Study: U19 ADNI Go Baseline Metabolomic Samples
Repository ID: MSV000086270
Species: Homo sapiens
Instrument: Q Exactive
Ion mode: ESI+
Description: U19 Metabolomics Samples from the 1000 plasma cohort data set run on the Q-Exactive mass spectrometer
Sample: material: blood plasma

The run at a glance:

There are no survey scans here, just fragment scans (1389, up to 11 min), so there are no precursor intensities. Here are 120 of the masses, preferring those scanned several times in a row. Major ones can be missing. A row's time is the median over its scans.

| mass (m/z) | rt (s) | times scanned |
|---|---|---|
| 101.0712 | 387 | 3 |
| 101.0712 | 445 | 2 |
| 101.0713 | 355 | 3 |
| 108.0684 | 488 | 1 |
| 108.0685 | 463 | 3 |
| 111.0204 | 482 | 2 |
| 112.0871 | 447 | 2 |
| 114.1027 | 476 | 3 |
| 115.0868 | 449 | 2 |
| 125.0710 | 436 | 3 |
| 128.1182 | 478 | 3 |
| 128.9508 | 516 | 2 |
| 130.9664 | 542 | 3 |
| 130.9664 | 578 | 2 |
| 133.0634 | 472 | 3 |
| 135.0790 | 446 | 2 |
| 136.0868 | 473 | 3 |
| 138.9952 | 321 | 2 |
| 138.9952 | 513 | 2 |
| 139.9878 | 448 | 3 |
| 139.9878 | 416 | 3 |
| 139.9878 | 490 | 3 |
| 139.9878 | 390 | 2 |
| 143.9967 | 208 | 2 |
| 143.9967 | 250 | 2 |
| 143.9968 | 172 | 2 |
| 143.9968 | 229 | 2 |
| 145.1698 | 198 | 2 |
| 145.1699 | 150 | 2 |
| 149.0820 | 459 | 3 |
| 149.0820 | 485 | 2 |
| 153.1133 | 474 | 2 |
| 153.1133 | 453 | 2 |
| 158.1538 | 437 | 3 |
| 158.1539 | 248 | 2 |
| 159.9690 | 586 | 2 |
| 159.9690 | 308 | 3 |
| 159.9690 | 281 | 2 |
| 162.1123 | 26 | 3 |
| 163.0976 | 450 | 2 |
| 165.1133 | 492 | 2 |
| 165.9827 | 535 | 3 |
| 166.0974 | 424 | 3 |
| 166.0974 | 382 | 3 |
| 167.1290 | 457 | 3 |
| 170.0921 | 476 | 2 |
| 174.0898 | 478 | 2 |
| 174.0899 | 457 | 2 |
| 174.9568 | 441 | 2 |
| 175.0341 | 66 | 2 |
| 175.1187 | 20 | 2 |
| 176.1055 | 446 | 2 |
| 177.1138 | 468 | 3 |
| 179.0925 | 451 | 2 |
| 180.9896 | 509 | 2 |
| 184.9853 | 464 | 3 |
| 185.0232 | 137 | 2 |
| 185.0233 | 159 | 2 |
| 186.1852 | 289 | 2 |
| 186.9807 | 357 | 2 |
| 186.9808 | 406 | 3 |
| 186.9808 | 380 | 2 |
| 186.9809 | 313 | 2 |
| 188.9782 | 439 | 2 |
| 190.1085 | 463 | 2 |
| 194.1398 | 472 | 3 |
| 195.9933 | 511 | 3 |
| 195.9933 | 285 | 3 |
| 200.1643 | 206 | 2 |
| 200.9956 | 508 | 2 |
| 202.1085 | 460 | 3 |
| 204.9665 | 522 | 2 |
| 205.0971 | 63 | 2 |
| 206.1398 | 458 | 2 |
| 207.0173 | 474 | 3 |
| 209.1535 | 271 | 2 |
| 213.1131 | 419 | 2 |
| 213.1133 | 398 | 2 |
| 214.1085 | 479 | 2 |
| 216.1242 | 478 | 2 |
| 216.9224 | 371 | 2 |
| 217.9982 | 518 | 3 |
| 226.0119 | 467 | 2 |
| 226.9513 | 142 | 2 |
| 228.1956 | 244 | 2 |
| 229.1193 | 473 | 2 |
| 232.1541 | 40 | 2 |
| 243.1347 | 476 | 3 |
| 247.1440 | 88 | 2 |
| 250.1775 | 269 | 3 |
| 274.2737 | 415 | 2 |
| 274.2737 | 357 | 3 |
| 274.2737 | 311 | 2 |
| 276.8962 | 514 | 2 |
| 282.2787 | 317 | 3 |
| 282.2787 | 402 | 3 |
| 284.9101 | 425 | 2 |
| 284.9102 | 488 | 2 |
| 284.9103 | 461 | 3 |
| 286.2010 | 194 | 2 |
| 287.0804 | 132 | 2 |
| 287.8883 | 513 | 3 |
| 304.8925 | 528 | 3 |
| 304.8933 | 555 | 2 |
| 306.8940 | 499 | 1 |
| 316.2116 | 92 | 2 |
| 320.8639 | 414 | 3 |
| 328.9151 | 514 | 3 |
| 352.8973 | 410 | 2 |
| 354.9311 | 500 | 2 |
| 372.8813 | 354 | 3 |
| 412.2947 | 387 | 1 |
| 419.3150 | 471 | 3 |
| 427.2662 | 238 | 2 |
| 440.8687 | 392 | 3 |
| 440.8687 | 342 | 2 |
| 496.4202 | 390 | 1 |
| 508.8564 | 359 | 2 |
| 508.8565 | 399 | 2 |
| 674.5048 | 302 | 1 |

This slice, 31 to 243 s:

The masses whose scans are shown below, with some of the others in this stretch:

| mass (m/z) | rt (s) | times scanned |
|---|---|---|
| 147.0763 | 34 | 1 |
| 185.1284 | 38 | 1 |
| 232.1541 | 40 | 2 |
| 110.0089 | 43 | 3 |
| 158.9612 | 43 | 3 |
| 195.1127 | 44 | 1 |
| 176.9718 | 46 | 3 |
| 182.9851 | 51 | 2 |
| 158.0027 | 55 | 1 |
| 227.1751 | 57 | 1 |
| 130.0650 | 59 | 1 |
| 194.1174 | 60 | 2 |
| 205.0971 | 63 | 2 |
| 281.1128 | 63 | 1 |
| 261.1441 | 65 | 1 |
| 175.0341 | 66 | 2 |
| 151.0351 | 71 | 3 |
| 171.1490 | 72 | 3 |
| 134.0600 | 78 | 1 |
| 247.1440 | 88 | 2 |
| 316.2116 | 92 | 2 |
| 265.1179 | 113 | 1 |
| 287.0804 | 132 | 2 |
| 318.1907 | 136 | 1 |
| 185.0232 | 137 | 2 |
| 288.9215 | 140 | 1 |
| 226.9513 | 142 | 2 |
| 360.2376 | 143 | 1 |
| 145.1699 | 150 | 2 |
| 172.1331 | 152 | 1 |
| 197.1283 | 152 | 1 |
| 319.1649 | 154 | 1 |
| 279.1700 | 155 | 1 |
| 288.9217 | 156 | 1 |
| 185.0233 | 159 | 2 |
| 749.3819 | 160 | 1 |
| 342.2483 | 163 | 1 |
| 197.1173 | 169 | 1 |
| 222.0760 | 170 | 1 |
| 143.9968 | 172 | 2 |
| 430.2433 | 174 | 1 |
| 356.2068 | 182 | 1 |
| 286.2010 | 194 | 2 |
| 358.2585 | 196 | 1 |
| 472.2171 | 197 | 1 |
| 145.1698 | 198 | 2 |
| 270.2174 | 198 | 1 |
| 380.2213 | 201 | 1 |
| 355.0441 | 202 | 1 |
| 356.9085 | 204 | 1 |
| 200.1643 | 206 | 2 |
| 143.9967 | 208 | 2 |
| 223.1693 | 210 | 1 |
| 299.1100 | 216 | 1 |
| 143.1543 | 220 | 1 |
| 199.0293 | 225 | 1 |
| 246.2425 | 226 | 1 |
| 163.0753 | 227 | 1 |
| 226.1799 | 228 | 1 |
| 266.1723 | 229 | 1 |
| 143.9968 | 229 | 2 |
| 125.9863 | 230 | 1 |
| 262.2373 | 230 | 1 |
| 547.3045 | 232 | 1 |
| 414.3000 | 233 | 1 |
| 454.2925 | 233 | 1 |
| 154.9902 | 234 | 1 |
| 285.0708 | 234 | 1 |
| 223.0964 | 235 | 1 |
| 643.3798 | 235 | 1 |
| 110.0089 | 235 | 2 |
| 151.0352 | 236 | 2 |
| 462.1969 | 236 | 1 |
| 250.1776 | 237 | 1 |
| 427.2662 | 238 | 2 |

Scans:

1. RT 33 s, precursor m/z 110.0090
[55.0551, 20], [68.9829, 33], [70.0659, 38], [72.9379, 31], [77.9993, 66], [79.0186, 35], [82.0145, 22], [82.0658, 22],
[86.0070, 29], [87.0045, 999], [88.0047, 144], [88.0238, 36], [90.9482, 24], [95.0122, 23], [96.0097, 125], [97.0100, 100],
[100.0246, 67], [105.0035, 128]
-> Likely magnesium adduct ion: MgC3H4NO2+. (p = 0.94)

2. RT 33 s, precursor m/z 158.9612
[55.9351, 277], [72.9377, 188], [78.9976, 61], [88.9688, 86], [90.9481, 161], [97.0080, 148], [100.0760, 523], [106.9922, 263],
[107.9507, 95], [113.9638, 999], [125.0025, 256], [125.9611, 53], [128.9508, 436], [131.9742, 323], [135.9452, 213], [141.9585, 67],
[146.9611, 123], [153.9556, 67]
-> Likely inorganic or metal-containing ion. (p = 0.80)

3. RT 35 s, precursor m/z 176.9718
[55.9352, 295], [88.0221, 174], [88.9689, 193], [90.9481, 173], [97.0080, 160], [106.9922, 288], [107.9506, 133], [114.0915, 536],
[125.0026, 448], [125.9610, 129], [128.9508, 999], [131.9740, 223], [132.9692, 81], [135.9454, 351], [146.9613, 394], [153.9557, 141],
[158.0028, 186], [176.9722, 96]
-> Likely inorganic or metal-containing ion. (p = 0.80)

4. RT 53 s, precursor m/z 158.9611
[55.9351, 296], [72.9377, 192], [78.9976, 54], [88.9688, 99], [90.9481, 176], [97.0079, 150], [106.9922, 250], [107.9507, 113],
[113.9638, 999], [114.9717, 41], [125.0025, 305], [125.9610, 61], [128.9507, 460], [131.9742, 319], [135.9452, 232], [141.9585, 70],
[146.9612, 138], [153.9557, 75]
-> Likely inorganic or metal-containing ion. (p = 0.80)

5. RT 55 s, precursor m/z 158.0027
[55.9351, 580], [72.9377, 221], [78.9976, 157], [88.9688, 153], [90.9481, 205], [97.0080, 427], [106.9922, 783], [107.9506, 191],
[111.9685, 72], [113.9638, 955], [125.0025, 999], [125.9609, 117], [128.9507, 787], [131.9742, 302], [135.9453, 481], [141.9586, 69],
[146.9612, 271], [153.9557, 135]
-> Likely iron adduct ion: FeC5H10O2+. A better scan would help confirm this. (p = 0.93)

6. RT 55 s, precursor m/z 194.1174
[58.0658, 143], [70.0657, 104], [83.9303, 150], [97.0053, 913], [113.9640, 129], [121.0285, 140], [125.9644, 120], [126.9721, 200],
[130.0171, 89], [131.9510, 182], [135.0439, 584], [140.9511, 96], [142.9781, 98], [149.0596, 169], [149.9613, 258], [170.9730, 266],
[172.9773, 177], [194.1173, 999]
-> Tentative composition C11H16NO2+. Much of the strong signal is not assigned to this ion.

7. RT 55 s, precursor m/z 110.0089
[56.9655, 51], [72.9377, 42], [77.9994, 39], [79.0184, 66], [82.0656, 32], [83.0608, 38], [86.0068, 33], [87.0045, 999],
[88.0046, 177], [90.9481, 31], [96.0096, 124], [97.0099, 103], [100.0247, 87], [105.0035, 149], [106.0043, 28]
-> Likely magnesium adduct ion: MgC3H4NO2+. (p = 0.94)

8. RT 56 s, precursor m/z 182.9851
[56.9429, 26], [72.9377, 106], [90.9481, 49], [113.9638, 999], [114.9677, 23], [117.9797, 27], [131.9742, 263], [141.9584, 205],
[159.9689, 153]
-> Likely inorganic or metal-containing ion. (p = 0.80)

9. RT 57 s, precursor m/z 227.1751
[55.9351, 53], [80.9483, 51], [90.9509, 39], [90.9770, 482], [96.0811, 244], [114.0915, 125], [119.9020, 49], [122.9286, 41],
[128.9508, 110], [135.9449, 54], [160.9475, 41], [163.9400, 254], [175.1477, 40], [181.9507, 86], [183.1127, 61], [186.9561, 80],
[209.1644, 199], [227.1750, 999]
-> Tentative composition C12H23N2O2+.

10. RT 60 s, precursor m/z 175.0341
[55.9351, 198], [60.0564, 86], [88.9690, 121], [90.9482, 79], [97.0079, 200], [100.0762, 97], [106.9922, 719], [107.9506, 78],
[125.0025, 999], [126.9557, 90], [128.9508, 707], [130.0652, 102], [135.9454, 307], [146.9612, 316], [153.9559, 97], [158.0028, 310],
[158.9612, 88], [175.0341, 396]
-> Not annotated.

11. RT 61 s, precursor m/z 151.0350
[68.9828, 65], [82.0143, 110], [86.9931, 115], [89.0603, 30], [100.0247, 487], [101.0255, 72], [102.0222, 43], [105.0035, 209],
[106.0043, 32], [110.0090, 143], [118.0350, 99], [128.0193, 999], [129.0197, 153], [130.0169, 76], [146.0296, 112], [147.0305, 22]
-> Likely magnesium adduct ion: MgC5H7N2O2+. (p = 0.79)

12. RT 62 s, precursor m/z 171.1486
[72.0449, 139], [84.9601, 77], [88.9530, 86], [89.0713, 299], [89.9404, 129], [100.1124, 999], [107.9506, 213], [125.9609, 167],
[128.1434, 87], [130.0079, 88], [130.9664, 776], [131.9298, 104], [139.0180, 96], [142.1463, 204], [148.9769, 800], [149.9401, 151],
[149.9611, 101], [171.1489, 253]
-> Likely formula C9H18N2O ([M+H]+, ion C9H19N2O+). Much of the strong signal is not assigned to this ion.

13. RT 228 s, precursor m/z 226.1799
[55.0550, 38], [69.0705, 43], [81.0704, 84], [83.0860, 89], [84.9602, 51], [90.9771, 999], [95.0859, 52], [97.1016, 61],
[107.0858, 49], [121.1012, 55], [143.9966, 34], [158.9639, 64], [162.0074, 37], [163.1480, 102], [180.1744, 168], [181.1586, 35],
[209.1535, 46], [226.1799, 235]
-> Tentative composition C13H24NO2+. Much of the strong signal is not assigned to this ion.

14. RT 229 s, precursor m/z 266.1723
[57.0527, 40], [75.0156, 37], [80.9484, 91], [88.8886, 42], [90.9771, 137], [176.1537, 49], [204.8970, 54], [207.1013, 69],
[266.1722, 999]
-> Tentative composition C13H25NNaO3+. This ion alone may not settle the call.

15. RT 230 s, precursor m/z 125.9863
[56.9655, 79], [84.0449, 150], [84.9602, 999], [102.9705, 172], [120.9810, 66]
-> Likely calcium adduct ion: CaC3H4NO2+. (p = 0.65)

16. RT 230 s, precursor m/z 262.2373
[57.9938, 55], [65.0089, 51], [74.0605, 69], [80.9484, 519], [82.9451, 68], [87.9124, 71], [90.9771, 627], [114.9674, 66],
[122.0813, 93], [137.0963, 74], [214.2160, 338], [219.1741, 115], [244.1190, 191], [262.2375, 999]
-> Tentative composition C14H32NO3+. A better scan would help confirm this. Much of the strong signal is not assigned to this ion.

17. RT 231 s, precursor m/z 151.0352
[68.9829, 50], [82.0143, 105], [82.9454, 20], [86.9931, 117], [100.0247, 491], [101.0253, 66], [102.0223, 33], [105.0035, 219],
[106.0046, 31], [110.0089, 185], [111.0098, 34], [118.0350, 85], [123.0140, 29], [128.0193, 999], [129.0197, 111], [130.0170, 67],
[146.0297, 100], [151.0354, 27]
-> Likely magnesium adduct ion: MgC5H7N2O2+. (p = 0.79)

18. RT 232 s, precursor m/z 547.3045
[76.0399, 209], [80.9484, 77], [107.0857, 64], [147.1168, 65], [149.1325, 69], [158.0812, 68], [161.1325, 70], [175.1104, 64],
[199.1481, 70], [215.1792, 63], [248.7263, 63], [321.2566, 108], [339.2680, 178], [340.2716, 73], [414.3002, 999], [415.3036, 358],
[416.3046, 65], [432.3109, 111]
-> Tentative composition C26H47N2O8S+.

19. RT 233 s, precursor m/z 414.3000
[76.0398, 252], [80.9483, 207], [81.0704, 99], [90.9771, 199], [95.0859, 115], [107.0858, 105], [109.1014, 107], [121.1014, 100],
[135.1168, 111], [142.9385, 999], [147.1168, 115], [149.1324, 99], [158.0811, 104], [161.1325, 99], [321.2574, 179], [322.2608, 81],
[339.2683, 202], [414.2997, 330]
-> Composition C26H40NO3+; not identified further.

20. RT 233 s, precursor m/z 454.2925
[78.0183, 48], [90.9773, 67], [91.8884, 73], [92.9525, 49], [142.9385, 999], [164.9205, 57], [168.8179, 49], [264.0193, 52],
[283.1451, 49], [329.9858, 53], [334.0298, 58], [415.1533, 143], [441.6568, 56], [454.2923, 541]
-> Composition C26H41NNaO4+; not identified further. This ion alone may not settle the call. Much of the strong signal is not assigned to this ion.

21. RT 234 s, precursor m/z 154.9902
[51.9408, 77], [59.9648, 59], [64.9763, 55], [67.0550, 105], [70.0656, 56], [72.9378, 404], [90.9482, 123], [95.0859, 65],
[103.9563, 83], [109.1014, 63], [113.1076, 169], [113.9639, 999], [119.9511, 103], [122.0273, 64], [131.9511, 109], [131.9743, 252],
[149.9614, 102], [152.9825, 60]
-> Likely iron adduct ion: FeC4H7N2O+. (p = 0.94)

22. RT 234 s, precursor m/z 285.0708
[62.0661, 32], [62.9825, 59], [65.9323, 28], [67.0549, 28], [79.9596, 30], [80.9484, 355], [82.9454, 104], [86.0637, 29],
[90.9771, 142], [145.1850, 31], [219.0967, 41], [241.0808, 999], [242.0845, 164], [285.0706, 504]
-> Likely inorganic or metal-containing ion. A better scan would help confirm this. (p = 0.78)

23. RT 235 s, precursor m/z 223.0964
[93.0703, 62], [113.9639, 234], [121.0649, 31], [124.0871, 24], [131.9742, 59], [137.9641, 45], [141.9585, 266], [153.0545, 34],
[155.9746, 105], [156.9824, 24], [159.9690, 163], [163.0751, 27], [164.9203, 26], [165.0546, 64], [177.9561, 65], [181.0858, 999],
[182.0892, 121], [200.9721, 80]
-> Likely formula C12H14O4 ([M+H]+, ion C12H15O4+). (p = 0.88).
Candidates, with the chance of each:
CMPF, CCCc1oc(CCC(=O)O)c(C(=O)O)c1C as [M+H-H2O]+: 10%
(5-hydroxy-4-methoxy-2-prop-1-enylphenyl) acetate, CC=Cc1cc(OC)c(O)cc1OC(C)=O as [M+H]+: 5%
6-hydroxy-7-methoxy-4,4-dimethyl-3H-chromen-2-one, COc1cc2c(cc1O)C(C)(C)CC(=O)O2 as [M+H]+: 3%
5,7-dimethoxy-4-methyl-3,4-dihydrochromen-2-one, COc1cc(OC)c2c(c1)OC(=O)CC2C as [M+H]+: 3%
other: 79%
Peak assignments:
181.0858: C10H13O3+ loss of C2H2O
165.0546: C9H9O3+ loss of C3H6O
93.0703: C7H9+ loss of C5H6O4

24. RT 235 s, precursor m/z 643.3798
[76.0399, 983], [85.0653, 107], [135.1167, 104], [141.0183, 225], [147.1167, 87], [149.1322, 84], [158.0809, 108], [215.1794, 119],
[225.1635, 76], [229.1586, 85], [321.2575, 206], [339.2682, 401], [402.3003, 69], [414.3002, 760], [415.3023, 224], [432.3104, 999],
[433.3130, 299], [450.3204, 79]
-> Tentatively Glycochenodeoxycholic acid 3-glucuronide, CC(CCC(=O)NCC(=O)O)C1CCC2C3C(O)CC4CC(OC5OC(C(=O)O)C(O)C(O)C5O)CCC4(C)C3CCC12C or a related isomer (C32H51NO11, [M+NH4]+). (p = 0.52). Class: Steroids and steroid derivatives.
Candidates for C32H51NO11 [M+NH4]+, with the chance of each:
Glycochenodeoxycholic acid 3-glucuronide, CC(CCC(=O)NCC(=O)O)C1CCC2C3C(O)CC4CC(OC5OC(C(=O)O)C(O)C(O)C5O)CCC4(C)C3CCC12C: 33%
other: 67%
Peak assignments:
450.3204: C26H44NO5+ loss of C6H11NO6
432.3104: C26H42NO4+
414.3002: C26H40NO3+
402.3003: C25H40NO3+
339.2682: C24H35O+
321.2575: C24H33+
229.1586: C16H21O+
225.1635: C17H21+
215.1794: C16H23+
158.0809: C7H12NO3+
149.1322: C11H17+
147.1167: C11H15+
141.0183: C6H5O4+
135.1167: C10H15+
85.0653: C5H9O+
76.0399: C2H6NO2+

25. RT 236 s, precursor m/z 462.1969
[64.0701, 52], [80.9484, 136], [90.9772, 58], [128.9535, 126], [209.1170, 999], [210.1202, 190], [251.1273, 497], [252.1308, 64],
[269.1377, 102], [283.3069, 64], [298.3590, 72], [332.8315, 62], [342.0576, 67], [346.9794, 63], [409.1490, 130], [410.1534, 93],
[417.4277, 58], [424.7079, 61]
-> Tentative composition C20H32NO11+. A better scan would help confirm this. (p = 0.74).
Peak assignments:
409.1490: C20H25O9+ loss of 2 H2O + NH3
269.1377: C14H21O5+ loss of C6H11NO6
251.1273: C14H19O4+
209.1170: C12H17O3+

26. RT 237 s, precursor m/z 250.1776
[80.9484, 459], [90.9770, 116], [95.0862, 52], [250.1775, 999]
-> Composition C13H25NNaO2+; not identified further. This ion alone may not settle the call.

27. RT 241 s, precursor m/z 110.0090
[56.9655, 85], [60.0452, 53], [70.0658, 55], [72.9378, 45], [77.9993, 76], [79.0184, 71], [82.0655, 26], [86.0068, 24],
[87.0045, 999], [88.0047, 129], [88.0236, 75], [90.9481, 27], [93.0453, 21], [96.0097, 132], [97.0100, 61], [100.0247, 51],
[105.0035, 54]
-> Likely magnesium adduct ion: MgC3H4NO2+. (p = 0.94)

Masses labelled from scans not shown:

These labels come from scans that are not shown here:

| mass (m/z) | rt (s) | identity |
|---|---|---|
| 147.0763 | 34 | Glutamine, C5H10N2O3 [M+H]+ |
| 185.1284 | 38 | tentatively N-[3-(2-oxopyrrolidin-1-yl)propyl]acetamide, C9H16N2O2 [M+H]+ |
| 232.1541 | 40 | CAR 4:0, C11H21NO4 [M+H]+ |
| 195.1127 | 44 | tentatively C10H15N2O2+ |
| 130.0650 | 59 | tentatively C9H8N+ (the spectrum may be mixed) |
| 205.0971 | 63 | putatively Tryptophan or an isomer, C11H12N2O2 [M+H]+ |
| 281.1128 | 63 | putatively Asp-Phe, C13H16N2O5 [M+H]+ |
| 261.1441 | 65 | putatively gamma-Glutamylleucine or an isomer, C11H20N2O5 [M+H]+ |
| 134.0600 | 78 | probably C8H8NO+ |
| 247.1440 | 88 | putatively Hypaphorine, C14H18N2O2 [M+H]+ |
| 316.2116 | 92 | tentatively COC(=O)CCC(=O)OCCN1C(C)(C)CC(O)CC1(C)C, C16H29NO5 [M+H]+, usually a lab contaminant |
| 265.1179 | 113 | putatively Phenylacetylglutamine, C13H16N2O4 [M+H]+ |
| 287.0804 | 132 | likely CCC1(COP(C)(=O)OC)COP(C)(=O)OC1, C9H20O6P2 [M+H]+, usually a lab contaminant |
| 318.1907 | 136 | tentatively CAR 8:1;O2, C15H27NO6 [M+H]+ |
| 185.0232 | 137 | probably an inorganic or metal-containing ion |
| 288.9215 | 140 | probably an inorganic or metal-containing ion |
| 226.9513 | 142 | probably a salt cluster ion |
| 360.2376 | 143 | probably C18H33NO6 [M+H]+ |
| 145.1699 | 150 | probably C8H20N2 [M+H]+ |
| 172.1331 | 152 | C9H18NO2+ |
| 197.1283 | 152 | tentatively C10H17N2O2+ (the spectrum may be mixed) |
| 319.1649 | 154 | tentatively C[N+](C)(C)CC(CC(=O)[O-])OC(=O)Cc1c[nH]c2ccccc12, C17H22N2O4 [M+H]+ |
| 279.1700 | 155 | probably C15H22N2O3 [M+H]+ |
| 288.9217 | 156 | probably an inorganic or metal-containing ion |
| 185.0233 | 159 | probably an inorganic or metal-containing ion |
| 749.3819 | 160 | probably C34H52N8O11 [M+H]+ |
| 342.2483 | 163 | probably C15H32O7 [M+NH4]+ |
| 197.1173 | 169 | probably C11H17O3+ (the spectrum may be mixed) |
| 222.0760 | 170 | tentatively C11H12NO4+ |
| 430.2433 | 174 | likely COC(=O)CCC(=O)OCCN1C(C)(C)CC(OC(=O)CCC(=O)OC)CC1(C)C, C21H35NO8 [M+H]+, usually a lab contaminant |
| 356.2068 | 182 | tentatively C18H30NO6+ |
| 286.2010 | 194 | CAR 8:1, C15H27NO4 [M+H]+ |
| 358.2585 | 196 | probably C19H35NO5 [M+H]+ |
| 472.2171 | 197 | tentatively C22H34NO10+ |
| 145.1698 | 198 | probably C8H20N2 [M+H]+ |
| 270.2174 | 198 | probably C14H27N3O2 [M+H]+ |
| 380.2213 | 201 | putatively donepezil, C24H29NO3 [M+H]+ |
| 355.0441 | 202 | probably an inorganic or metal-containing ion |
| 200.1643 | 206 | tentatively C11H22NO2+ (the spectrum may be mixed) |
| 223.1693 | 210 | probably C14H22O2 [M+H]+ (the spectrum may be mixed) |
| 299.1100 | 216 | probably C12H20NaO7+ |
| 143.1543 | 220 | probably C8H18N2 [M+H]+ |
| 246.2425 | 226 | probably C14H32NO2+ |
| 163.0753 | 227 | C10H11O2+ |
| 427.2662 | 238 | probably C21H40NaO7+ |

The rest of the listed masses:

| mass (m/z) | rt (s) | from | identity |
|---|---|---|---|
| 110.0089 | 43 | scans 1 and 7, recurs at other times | probably a magnesium adduct ion (perhaps background, or a peak's tail) |
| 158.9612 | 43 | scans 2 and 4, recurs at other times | probably an inorganic or metal-containing ion (perhaps background, or a peak's tail) |
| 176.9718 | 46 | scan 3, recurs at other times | probably an inorganic or metal-containing ion (perhaps background, or a peak's tail) |
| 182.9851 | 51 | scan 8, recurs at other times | probably an inorganic or metal-containing ion (perhaps background, or a peak's tail) |
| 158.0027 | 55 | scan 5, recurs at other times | probably an iron adduct ion (perhaps background, or a peak's tail) |
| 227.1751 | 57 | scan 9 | tentatively C12H23N2O2+ |
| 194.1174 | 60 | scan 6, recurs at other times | tentatively C11H16NO2+ (the spectrum may be mixed) (perhaps background, or a peak's tail) |
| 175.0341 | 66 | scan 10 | unknown |
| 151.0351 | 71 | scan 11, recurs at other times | probably a magnesium adduct ion (perhaps background, or a peak's tail) |
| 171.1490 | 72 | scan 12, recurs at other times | probably C9H18N2O [M+H]+ (the spectrum may be mixed) (perhaps background, or a peak's tail) |
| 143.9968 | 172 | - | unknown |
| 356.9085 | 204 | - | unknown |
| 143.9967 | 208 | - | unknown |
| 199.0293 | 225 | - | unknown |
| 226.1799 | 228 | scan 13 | tentatively C13H24NO2+ (the spectrum may be mixed) |
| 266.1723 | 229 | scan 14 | tentatively C13H25NNaO3+ |
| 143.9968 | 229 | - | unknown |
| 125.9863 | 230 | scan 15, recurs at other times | probably a calcium adduct ion (perhaps background, or a peak's tail) |
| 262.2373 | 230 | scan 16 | tentatively C14H32NO3+ (the spectrum may be mixed) |
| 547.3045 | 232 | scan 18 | tentatively C26H47N2O8S+ |
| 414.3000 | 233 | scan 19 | probably C26H40NO3+ |
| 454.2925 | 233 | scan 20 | probably C26H41NNaO4+ (the spectrum may be mixed) |
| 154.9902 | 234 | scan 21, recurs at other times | probably an iron adduct ion (perhaps background, or a peak's tail) |
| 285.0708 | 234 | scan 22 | probably an inorganic or metal-containing ion |
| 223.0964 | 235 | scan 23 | probably C12H14O4 [M+H]+ |
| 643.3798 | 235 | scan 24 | tentatively Glycochenodeoxycholic acid 3-glucuronide or an isomer, C32H51NO11 [M+NH4]+ |
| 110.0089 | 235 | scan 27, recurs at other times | probably a magnesium adduct ion (perhaps background, or a peak's tail) |
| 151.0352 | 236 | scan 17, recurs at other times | probably a magnesium adduct ion (perhaps background, or a peak's tail) |
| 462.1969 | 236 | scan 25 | tentatively C20H32NO11+ |
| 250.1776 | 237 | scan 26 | probably C13H25NNaO2+ |